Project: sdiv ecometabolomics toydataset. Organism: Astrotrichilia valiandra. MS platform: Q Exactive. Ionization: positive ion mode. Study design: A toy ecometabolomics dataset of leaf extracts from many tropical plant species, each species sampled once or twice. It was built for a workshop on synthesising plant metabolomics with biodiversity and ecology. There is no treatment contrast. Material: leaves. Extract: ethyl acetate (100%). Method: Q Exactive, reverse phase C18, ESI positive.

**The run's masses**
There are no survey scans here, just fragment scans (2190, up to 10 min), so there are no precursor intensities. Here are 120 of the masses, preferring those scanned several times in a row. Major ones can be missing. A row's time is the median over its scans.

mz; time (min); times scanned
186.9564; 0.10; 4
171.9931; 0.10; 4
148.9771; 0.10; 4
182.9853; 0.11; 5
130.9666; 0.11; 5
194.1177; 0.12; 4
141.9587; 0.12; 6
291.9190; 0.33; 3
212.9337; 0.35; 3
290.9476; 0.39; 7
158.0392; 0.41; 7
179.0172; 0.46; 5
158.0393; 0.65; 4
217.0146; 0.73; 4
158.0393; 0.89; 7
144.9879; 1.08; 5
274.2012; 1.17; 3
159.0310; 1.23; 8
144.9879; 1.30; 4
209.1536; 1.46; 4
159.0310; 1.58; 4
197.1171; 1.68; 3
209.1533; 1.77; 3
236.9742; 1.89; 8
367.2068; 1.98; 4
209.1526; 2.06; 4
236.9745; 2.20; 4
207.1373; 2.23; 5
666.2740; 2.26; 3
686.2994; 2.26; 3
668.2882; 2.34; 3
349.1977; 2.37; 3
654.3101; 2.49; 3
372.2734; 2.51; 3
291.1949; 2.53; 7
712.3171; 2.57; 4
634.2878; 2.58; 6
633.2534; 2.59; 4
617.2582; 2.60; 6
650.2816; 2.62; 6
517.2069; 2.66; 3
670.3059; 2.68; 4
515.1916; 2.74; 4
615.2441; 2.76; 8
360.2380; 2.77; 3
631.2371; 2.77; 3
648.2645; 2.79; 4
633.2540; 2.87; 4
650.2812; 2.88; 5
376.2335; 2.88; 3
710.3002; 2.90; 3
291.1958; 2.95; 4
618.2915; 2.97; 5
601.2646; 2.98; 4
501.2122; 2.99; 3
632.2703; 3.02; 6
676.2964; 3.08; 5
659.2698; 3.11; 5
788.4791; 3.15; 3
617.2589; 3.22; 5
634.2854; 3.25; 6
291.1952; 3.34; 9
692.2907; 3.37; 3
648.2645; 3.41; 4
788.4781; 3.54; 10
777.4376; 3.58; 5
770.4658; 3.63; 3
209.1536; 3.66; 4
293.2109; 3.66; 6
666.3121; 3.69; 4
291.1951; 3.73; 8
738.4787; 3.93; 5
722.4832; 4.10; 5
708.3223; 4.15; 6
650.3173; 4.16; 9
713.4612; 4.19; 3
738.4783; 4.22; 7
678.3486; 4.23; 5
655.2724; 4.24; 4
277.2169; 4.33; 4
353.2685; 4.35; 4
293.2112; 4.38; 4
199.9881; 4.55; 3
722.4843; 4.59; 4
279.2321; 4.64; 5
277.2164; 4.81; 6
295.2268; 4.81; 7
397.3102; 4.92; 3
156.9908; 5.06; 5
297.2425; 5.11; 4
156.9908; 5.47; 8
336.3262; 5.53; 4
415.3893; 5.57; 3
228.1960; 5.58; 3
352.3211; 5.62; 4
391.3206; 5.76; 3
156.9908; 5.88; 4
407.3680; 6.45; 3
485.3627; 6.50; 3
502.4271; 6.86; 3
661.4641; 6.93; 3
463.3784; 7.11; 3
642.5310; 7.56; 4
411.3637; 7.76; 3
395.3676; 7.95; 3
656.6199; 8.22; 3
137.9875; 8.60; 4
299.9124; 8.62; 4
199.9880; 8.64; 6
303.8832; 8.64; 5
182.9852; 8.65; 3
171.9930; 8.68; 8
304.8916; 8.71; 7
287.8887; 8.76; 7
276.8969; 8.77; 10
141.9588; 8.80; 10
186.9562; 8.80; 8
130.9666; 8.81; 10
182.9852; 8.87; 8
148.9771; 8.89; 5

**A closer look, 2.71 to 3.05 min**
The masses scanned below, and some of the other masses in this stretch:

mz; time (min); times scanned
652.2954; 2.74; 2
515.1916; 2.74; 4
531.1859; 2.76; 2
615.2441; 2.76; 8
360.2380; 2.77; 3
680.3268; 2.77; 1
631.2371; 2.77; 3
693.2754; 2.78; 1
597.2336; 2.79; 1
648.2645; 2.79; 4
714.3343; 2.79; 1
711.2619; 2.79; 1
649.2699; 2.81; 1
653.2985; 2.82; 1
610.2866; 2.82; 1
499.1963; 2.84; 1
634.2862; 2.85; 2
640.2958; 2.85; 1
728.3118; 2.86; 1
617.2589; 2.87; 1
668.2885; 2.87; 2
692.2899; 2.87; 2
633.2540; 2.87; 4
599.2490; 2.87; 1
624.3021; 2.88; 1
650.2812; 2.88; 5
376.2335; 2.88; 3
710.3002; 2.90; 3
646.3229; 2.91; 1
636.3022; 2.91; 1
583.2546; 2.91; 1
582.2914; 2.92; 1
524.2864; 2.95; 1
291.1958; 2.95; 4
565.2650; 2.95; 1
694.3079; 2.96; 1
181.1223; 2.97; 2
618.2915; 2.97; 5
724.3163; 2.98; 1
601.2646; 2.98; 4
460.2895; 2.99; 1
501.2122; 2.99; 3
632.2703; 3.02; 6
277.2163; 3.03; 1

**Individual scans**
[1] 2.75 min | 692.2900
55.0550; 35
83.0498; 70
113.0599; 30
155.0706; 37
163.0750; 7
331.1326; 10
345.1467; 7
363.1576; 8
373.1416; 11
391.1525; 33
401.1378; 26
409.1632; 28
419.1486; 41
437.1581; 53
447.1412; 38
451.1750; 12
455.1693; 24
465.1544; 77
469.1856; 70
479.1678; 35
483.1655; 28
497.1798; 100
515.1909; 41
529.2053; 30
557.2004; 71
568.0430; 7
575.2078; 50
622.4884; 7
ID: C34H46NO14+; most likely C34H42O14 as [M+NH4]+. No structure assigned.

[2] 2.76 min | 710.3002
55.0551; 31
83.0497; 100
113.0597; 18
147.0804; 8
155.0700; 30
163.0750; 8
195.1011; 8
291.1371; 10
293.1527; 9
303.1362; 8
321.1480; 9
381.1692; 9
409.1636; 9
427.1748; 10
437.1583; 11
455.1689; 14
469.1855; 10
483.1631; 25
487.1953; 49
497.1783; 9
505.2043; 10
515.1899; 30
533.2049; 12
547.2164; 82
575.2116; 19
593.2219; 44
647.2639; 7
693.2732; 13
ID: Ion formula probably C34H48NO15+. Another ion of the same compound would help confirm this.

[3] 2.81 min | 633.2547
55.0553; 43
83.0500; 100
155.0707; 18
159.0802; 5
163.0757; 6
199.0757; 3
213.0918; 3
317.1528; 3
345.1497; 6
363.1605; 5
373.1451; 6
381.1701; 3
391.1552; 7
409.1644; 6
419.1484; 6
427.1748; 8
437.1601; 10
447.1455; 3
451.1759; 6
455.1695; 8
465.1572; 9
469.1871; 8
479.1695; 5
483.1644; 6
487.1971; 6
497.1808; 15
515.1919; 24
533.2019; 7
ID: C32H41O13+; most likely C32H40O13 as [M+H]+. No structure assigned. Estimated probability 0.89. Class: Prenol lipids.
Peaks:
55.0553 C4H7+
83.0500 C5H7O+
155.0707 C8H11O3+
159.0802 C11H11O+
163.0757 C10H11O2+
345.1497 C23H21O3+
363.1605 C23H23O4+
391.1552 C24H23O5+
409.1644 C24H25O6+
427.1748 C24H27O7+
437.1601 C25H25O7+
451.1759 C26H27O7+
455.1695 C25H27O8+
469.1871 C26H29O8+
483.1644 C26H27O9+
487.1971 C26H31O9+
497.1808 C27H29O9+
515.1919 C27H31O10+
533.2019 C27H33O11+

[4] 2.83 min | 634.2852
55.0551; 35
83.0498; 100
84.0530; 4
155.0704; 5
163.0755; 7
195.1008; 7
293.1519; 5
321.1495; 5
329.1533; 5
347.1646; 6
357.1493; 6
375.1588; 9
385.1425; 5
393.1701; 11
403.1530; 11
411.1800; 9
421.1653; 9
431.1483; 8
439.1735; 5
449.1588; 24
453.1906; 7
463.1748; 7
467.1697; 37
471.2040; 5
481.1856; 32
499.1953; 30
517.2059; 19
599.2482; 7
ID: C32H44NO12+; most likely C32H40O12 as [M+NH4]+. No structure assigned.

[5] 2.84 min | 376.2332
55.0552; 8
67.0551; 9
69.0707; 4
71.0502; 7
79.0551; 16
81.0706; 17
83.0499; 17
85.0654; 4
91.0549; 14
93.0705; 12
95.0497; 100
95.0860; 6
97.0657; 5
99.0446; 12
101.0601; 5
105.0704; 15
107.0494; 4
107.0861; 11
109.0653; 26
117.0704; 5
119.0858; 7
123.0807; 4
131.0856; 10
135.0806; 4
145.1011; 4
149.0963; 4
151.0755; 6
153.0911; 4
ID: C18H34NO7+; most likely C18H30O7 as [M+NH4]+. No structure assigned. Estimated probability 0.92.
Peaks:
55.0552 C4H7+
67.0551 C5H7+
71.0502 C4H7O+
79.0551 C6H7+
81.0706 C6H9+
83.0499 C5H7O+
85.0654 C5H9O+
91.0549 C7H7+
93.0705 C7H9+
95.0497 C6H7O+
95.0860 C7H11+
97.0657 C6H9O+
99.0446 C5H7O2+
101.0601 C5H9O2+
105.0704 C8H9+
107.0861 C8H11+
109.0653 C7H9O+
117.0704 C9H9+
119.0858 C9H11+
131.0856 C10H11+
135.0806 C9H11O+
145.1011 C11H13+
149.0963 C10H13O+
151.0755 C9H11O2+

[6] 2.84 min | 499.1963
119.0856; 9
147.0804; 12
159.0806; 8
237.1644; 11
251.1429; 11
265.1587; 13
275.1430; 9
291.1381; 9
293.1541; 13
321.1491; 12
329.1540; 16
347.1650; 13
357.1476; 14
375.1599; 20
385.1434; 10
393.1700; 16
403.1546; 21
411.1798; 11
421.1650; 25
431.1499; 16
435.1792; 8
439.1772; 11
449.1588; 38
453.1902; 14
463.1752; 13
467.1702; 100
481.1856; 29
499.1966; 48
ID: C27H31O9+; most likely C27H30O9 as [M+H]+. No structure assigned. Estimated probability 0.82.
Peaks:
119.0856 C9H11+
147.0804 C10H11O+
159.0806 C11H11O+
237.1644 C18H21+
251.1429 C18H19O+
265.1587 C19H21O+
275.1430 C20H19O+
291.1381 C20H19O2+
293.1541 C20H21O2+
321.1491 C21H21O3+
329.1540 C23H21O2+
347.1650 C23H23O3+
375.1599 C24H23O4+
385.1434 C25H21O4+
393.1700 C24H25O5+
403.1546 C25H23O5+
411.1798 C24H27O6+
421.1650 C25H25O6+
431.1499 C26H23O6+
439.1772 C25H27O7+
453.1902 C26H29O7+
463.1752 C27H27O7+
467.1702 C26H27O8+
481.1856 C27H29O8+
499.1966 C27H31O9+ (precursor)
Chance of each structure for C27H30O9 [M+H]+:
0.15 COC(=O)CC1C2(C)C3=C(C)C(C4=CC(=O)OC4O)CC3OC2C2OC(=O)C3(C)C=CC(=O)C1(C)C23
0.05 COC(=O)C(O)C1C2(C)CC3(O)C(C4=C(CCC5(C)C4=CC(=O)OC5c4ccoc4)C13C)C(O)C2=O
0.80 something else

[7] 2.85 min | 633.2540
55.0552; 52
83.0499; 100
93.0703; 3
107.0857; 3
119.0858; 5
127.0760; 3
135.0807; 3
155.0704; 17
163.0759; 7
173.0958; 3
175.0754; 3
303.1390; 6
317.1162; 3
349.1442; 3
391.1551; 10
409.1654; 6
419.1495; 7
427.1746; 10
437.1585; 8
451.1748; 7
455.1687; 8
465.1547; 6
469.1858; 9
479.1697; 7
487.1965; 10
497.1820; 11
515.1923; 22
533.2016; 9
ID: C32H41O13+; most likely C32H40O13 as [M+H]+. No structure assigned. Estimated probability 0.89. Class: Prenol lipids.
Peaks:
55.0552 C4H7+
83.0499 C5H7O+
119.0858 C9H11+
155.0704 C8H11O3+
163.0759 C10H11O2+
303.1390 C21H19O2+
391.1551 C24H23O5+
409.1654 C24H25O6+
427.1746 C24H27O7+
451.1748 C26H27O7+
469.1858 C26H29O8+
487.1965 C26H31O9+
497.1820 C27H29O9+
515.1923 C27H31O10+
533.2016 C27H33O11+

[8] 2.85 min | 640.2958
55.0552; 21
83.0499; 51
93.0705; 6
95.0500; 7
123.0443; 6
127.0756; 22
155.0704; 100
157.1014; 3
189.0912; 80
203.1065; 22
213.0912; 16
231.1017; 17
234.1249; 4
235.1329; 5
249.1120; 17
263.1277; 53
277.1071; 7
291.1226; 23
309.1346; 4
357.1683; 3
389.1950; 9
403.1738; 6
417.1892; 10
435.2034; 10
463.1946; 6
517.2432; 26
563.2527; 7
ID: Ion formula probably C31H46NO13+. Estimated probability 0.80.
Peaks:
55.0552 C4H7+
83.0499 C5H7O+
93.0705 C7H9+
95.0500 C6H7O+
123.0443 C7H7O2+
127.0756 C7H11O2+
155.0704 C8H11O3+
189.0912 C12H13O2+
203.1065 C13H15O2+
213.0912 C14H13O2+
231.1017 C14H15O3+
235.1329 C14H19O3+
249.1120 C14H17O4+
263.1277 C15H19O4+
277.1071 C15H17O5+
291.1226 C16H19O5+
309.1346 C16H21O6+
435.2034 C23H31O8+
517.2432 C28H37O9+
563.2527 C29H39O11+

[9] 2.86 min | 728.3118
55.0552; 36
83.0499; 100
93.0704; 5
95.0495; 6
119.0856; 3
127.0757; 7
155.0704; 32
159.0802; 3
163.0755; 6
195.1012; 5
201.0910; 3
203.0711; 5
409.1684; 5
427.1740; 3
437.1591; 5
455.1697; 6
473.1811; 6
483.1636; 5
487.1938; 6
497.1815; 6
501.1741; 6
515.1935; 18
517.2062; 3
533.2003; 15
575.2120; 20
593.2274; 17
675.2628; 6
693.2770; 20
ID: Ion formula probably C34H50NO16+. Estimated probability 0.80.
Peaks:
55.0552 C4H7+
83.0499 C5H7O+
93.0704 C7H9+
95.0495 C6H7O+
127.0757 C7H11O2+
155.0704 C8H11O3+
163.0755 C10H11O2+
203.0711 C12H11O3+
473.1811 C25H29O9+
693.2770 C34H45O15+

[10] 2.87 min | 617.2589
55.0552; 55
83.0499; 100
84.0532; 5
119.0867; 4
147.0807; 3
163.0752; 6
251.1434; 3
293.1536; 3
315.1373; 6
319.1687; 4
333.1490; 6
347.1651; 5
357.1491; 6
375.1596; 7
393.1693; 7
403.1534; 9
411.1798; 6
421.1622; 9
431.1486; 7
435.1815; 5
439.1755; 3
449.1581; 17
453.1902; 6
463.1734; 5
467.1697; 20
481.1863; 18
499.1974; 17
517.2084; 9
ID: Appears at about the same time as scan 4, and together they fit one molecule, C32H40O12, as [M+NH4]+ there and [M+H]+ here. That would make the ion C32H41O12+.
Peaks:
55.0552 C4H7+
83.0499 C5H7O+
163.0752 C10H11O2+
333.1490 C22H21O3+
347.1651 C23H23O3+
375.1596 C24H23O4+
393.1693 C24H25O5+
411.1798 C24H27O6+
435.1815 C26H27O6+
453.1902 C26H29O7+
467.1697 C26H27O8+
481.1863 C27H29O8+
499.1974 C27H31O9+
517.2084 C27H33O10+

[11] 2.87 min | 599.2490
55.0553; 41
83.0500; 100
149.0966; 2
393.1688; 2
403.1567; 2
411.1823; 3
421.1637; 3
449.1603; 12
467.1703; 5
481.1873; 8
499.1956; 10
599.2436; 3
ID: Comes out with scan 4, and together they fit one molecule, C32H40O12, as [M+NH4]+ there and [M+H-H2O]+ here. The ion is then C32H39O11+.
Peaks:
55.0553 C4H7+
83.0500 C5H7O+
449.1603 C26H25O7+
467.1703 C26H27O8+
481.1873 C27H29O8+
499.1956 C27H31O9+
599.2436 C32H39O11+ (precursor)

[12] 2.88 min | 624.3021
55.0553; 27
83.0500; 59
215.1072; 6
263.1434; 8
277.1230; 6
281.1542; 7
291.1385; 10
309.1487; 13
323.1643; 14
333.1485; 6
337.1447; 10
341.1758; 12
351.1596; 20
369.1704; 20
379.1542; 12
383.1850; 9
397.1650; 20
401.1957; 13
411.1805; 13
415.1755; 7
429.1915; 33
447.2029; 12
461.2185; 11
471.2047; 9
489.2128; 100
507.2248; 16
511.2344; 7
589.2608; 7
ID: Ion formula probably C31H46NO12+. Estimated probability 0.80.
Peaks:
55.0553 C4H7+
83.0500 C5H7O+
215.1072 C14H15O2+
263.1434 C19H19O+
277.1230 C19H17O2+
281.1542 C19H21O2+
291.1385 C20H19O2+
309.1487 C20H21O3+
323.1643 C21H23O3+
333.1485 C22H21O3+
337.1447 C21H21O4+
341.1758 C21H25O4+
369.1704 C22H25O5+
383.1850 C23H27O5+
401.1957 C23H29O6+
415.1755 C23H27O7+
429.1915 C24H29O7+
447.2029 C24H31O8+
461.2185 C25H33O8+
489.2128 C26H33O9+
507.2248 C26H35O10+
511.2344 C29H35O8+

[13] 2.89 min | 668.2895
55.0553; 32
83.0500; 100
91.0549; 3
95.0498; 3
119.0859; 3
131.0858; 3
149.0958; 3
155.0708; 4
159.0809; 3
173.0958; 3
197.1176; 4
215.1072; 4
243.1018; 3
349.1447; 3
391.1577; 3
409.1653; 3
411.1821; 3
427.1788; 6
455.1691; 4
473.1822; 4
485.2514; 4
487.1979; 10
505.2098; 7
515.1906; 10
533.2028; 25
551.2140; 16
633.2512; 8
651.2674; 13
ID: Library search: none. No confident formula. Precursor loses NH3 to 651.2674. Small ions: 83.0500 C5H7O+.

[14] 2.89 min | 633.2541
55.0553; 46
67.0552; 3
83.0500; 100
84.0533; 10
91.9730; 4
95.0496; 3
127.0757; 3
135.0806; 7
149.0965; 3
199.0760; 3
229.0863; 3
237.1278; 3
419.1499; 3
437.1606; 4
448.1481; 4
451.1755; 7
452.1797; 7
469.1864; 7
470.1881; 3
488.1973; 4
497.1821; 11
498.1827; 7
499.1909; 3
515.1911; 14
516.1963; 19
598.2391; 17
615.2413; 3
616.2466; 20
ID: Ion formula probably C32H41O13+. Estimated probability 0.83.
Peaks:
55.0553 C4H7+
83.0500 C5H7O+
135.0806 C9H11O+
437.1606 C25H25O7+
451.1755 C26H27O7+
469.1864 C26H29O8+
497.1821 C27H29O9+
515.1911 C27H31O10+

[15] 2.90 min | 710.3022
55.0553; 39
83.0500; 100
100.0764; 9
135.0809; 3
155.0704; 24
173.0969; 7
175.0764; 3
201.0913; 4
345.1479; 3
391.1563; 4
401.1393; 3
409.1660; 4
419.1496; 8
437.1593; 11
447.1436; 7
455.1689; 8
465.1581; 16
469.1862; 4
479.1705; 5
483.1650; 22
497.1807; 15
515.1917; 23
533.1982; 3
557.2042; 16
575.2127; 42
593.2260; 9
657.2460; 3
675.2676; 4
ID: Ion formula probably C34H48NO15+. Another ion of the same compound would help confirm this. Estimated probability 0.76.
Peaks:
55.0553 C4H7+
83.0500 C5H7O+
100.0764 C5H10NO+
155.0704 C8H11O3+
173.0969 C12H13O+
201.0913 C13H13O2+
409.1660 C24H25O6+
515.1917 C27H31O10+
575.2127 C29H35O12+
593.2260 C29H37O13+

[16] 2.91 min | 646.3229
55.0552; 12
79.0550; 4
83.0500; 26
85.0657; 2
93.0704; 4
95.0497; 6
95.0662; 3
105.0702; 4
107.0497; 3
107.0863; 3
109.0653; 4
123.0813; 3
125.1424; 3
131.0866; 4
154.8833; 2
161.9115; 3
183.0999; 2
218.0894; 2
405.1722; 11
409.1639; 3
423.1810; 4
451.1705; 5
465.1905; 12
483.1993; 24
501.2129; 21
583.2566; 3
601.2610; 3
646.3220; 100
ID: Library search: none. No confident formula. Small ions: 131.0866 C10H11+, 123.0813 C8H11O+, 109.0653 C7H9O+, 107.0863 C8H11+, 107.0497 C7H7O+, 105.0702 C8H9+, 95.0497 C6H7O+, 93.0704 C7H9+, 85.0657 C5H9O+, 83.0500 C5H7O+, 79.0550 C6H7+.

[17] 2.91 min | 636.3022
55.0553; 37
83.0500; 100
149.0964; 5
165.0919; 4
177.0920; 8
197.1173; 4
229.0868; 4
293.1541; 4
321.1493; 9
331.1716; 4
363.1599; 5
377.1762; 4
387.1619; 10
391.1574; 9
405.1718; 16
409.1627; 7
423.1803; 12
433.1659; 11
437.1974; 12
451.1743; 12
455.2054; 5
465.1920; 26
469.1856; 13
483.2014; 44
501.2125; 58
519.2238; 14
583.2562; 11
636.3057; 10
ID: Ion formula probably C32H46NO12+. Another ion of the same compound would help confirm this. Estimated probability 0.76.
Peaks:
55.0553 C4H7+
83.0500 C5H7O+
149.0964 C10H13O+
177.0920 C11H13O2+
197.1173 C11H17O3+
229.0868 C14H13O3+
293.1541 C20H21O2+
321.1493 C21H21O3+
331.1716 C23H23O2+
501.2125 C27H33O9+
519.2238 C27H35O10+
583.2562 C32H39O10+
636.3057 C32H46NO12+ (precursor)

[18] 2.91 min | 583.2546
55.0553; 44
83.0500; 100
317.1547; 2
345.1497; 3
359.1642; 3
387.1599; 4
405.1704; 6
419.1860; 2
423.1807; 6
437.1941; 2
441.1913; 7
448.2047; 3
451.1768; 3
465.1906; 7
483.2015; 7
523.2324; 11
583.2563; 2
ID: Ion formula probably C32H39O10+. Estimated probability 0.75.
Peaks:
55.0553 C4H7+
83.0500 C5H7O+
405.1704 C25H25O5+
423.1807 C25H27O6+
441.1913 C25H29O7+
465.1906 C27H29O7+
483.2015 C27H31O8+
523.2324 C30H35O8+
583.2563 C32H39O10+ (precursor)

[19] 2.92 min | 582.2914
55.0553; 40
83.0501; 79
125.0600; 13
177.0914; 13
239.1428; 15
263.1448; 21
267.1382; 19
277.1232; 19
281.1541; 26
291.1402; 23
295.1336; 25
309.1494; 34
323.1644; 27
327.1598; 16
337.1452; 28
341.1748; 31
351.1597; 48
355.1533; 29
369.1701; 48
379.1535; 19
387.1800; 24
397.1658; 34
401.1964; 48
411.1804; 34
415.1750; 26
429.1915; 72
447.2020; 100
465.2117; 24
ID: Ion formula probably C29H44NO11+. Another ion of the same compound would help confirm this. Estimated probability 0.69.
Peaks:
55.0553 C4H7+
83.0501 C5H7O+
125.0600 C7H9O2+
177.0914 C11H13O2+
239.1428 C17H19O+
263.1448 C19H19O+
267.1382 C18H19O2+
277.1232 C19H17O2+
281.1541 C19H21O2+
291.1402 C20H19O2+
295.1336 C19H19O3+
309.1494 C20H21O3+
327.1598 C20H23O4+
341.1748 C21H25O4+
387.1800 C22H27O6+
401.1964 C23H29O6+
447.2020 C24H31O8+
465.2117 C24H33O9+

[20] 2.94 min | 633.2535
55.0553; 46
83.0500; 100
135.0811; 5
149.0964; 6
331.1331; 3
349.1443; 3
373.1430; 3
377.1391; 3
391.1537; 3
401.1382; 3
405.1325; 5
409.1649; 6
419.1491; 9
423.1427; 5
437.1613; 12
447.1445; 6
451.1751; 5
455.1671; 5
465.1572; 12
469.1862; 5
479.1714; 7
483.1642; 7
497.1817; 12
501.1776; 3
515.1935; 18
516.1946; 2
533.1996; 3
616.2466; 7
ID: C32H41O13+; most likely C32H40O13 as [M+H]+. No structure assigned. Estimated probability 0.88.
Peaks:
55.0553 C4H7+
83.0500 C5H7O+
135.0811 C9H11O+
149.0964 C10H13O+
409.1649 C24H25O6+
437.1613 C25H25O7+
451.1751 C26H27O7+
469.1862 C26H29O8+
497.1817 C27H29O9+
515.1935 C27H31O10+

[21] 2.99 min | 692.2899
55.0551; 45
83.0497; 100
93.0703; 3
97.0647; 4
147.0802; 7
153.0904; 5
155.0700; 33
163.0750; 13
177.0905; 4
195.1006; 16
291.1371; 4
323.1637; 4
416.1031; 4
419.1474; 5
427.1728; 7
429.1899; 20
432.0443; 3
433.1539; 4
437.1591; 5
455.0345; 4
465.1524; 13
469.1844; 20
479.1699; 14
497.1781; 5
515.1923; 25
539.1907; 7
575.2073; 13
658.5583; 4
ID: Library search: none. No confident formula. Small ions: 83.0497 C5H7O+, 55.0551 C4H7+.

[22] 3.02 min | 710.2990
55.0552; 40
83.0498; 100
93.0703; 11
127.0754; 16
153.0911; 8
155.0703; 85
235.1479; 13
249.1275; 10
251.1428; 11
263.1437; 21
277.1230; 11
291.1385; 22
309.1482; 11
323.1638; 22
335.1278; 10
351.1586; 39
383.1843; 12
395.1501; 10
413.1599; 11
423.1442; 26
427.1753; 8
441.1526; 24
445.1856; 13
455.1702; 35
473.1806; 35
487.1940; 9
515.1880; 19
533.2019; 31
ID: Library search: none. No confident formula. Small ions: 93.0703 C7H9+, 83.0498 C5H7O+.

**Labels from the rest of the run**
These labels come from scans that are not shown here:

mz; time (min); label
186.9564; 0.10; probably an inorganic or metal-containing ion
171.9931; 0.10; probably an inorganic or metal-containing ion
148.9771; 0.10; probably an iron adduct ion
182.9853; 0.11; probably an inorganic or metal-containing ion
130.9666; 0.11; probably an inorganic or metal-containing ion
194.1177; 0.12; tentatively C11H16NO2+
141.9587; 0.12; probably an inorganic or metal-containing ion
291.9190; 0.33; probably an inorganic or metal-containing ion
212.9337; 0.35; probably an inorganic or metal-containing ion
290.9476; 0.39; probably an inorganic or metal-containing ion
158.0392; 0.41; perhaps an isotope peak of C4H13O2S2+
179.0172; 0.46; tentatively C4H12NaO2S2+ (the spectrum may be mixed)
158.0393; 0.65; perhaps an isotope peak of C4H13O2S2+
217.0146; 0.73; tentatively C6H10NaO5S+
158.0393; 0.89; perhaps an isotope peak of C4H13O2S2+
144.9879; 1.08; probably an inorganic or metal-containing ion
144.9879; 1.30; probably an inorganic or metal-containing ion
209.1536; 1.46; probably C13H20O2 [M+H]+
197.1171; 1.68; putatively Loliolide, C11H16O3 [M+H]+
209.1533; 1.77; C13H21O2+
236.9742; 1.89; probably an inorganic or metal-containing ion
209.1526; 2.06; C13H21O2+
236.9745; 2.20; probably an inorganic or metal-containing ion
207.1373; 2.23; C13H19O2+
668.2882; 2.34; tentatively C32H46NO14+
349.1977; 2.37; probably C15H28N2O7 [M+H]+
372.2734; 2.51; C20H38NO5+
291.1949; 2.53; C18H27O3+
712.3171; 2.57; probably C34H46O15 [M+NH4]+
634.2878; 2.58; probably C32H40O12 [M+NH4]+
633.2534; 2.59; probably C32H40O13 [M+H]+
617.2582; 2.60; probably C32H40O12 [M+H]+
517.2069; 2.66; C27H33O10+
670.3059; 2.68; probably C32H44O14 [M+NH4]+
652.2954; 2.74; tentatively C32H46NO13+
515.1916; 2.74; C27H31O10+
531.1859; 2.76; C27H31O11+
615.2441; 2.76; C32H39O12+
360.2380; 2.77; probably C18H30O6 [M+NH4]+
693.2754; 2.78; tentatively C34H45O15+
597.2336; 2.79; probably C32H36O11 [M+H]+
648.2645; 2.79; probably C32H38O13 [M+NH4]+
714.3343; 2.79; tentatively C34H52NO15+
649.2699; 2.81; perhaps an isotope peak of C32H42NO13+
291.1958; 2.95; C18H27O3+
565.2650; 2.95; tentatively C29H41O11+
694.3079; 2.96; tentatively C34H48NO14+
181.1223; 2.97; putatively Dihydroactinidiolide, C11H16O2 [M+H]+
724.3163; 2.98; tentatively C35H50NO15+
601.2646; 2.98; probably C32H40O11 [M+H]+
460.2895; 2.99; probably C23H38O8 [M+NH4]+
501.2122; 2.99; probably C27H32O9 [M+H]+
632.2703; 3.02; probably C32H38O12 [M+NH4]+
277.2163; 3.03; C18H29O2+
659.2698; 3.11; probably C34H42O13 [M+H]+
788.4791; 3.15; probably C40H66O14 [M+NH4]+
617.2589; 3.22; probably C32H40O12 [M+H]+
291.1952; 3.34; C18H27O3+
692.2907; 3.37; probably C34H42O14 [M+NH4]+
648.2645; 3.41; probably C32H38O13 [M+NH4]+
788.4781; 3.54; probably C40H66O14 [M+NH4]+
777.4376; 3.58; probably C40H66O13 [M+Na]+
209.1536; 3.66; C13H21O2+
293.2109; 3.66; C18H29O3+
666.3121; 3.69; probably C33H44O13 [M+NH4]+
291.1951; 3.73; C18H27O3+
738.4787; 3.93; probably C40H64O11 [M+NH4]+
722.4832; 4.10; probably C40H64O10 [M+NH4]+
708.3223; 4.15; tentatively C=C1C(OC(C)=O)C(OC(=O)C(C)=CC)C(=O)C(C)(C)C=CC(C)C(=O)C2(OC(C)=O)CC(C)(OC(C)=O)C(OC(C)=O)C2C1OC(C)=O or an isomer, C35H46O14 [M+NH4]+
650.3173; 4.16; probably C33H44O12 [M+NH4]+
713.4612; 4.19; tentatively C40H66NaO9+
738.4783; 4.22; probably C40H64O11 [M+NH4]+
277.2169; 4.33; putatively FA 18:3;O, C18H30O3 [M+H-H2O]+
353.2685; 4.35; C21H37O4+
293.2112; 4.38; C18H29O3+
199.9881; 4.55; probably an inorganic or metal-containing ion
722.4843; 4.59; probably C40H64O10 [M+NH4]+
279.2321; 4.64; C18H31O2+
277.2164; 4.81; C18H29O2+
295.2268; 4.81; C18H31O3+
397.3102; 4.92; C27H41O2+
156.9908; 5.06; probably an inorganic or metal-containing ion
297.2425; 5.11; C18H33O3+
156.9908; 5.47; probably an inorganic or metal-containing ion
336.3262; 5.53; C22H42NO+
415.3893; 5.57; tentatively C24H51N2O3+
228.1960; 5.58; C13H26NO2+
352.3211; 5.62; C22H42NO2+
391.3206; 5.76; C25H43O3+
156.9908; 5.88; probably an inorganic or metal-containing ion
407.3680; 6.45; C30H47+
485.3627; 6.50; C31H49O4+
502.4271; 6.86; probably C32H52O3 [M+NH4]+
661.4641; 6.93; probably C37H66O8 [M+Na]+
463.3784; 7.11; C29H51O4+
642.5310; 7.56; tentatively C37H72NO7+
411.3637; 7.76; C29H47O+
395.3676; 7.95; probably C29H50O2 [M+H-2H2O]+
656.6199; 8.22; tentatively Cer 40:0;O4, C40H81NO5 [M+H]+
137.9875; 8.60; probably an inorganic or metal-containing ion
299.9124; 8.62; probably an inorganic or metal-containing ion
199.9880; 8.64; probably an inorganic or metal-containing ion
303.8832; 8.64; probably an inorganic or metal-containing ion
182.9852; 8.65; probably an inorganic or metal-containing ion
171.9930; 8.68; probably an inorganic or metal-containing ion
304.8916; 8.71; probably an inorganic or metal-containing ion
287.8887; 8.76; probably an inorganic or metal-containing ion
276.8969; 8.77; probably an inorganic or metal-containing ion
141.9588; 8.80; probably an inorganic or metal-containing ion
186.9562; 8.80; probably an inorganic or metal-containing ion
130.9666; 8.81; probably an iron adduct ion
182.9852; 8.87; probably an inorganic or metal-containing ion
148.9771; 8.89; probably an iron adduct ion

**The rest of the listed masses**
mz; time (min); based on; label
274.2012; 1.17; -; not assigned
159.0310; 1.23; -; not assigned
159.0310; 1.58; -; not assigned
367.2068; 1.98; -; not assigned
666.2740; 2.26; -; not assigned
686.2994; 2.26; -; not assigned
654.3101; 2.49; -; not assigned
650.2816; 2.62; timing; probably [M+NH4]+ of the molecule that gives 633.2534 (C32H40O13)
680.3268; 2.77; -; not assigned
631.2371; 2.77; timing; probably [M+H]+ of the molecule that gives 648.2645 (C32H38O13)
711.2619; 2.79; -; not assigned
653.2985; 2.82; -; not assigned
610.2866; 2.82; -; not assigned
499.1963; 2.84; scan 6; probably C27H30O9 [M+H]+
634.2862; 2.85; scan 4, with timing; probably [M+NH4]+ of the molecule that gives 617.2589 (C32H40O12)
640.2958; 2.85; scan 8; tentatively C31H46NO13+
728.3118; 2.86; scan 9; tentatively C34H50NO16+
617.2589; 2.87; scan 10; probably C32H40O12 [M+H]+
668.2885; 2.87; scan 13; not assigned
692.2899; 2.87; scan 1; probably C34H42O14 [M+NH4]+
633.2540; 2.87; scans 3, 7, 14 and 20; probably C32H40O13 [M+H]+
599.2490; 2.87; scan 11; C32H39O11+
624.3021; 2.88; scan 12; tentatively C31H46NO12+
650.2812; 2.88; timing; probably [M+NH4]+ of the molecule that gives 633.2540 (C32H40O13)
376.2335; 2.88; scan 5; probably C18H30O7 [M+NH4]+
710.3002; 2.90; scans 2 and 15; tentatively C34H48NO15+
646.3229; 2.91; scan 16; not assigned
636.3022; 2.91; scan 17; tentatively C32H46NO12+
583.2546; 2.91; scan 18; tentatively C32H39O10+
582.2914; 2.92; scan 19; tentatively C29H44NO11+
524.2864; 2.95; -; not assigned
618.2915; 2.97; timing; probably [M+NH4]+ of the molecule that gives 601.2646 (C32H40O11)
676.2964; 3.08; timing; probably [M+NH4]+ of the molecule that gives 659.2698 (C34H42O13)
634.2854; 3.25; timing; probably [M+NH4]+ of the molecule that gives 617.2589 (C32H40O12)
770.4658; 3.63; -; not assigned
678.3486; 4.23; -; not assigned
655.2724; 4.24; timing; probably [M+Na]+ of the molecule that gives 650.3173 (C33H44O12)

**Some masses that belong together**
- At 2.59 min, 2 masses probably come from one molecule, C32H40O13: 633.2534 [M+H]+ and 650.2816 [M+NH4]+.
- At 2.79 min, 2 masses probably come from one molecule, C32H38O13: 648.2645 [M+NH4]+ and 631.2371 [M+H]+.
- At 2.87 min, 2 masses probably come from one molecule, C32H40O12: 617.2589 [M+H]+ and 634.2862 [M+NH4]+.
- At 2.87 min, 2 masses probably come from one molecule, C32H40O13: 633.2540 [M+H]+ and 650.2812 [M+NH4]+.
- At 2.98 min, 2 masses probably come from one molecule, C32H40O11: 601.2646 [M+H]+ and 618.2915 [M+NH4]+.
- At 3.11 min, 2 masses probably come from one molecule, C34H42O13: 659.2698 [M+H]+ and 676.2964 [M+NH4]+.
- At 3.22 min, 2 masses probably come from one molecule, C32H40O12: 617.2589 [M+H]+ and 634.2854 [M+NH4]+.
- At 4.16 min, 2 masses probably come from one molecule, C33H44O12: 650.3173 [M+NH4]+ and 655.2724 [M+Na]+.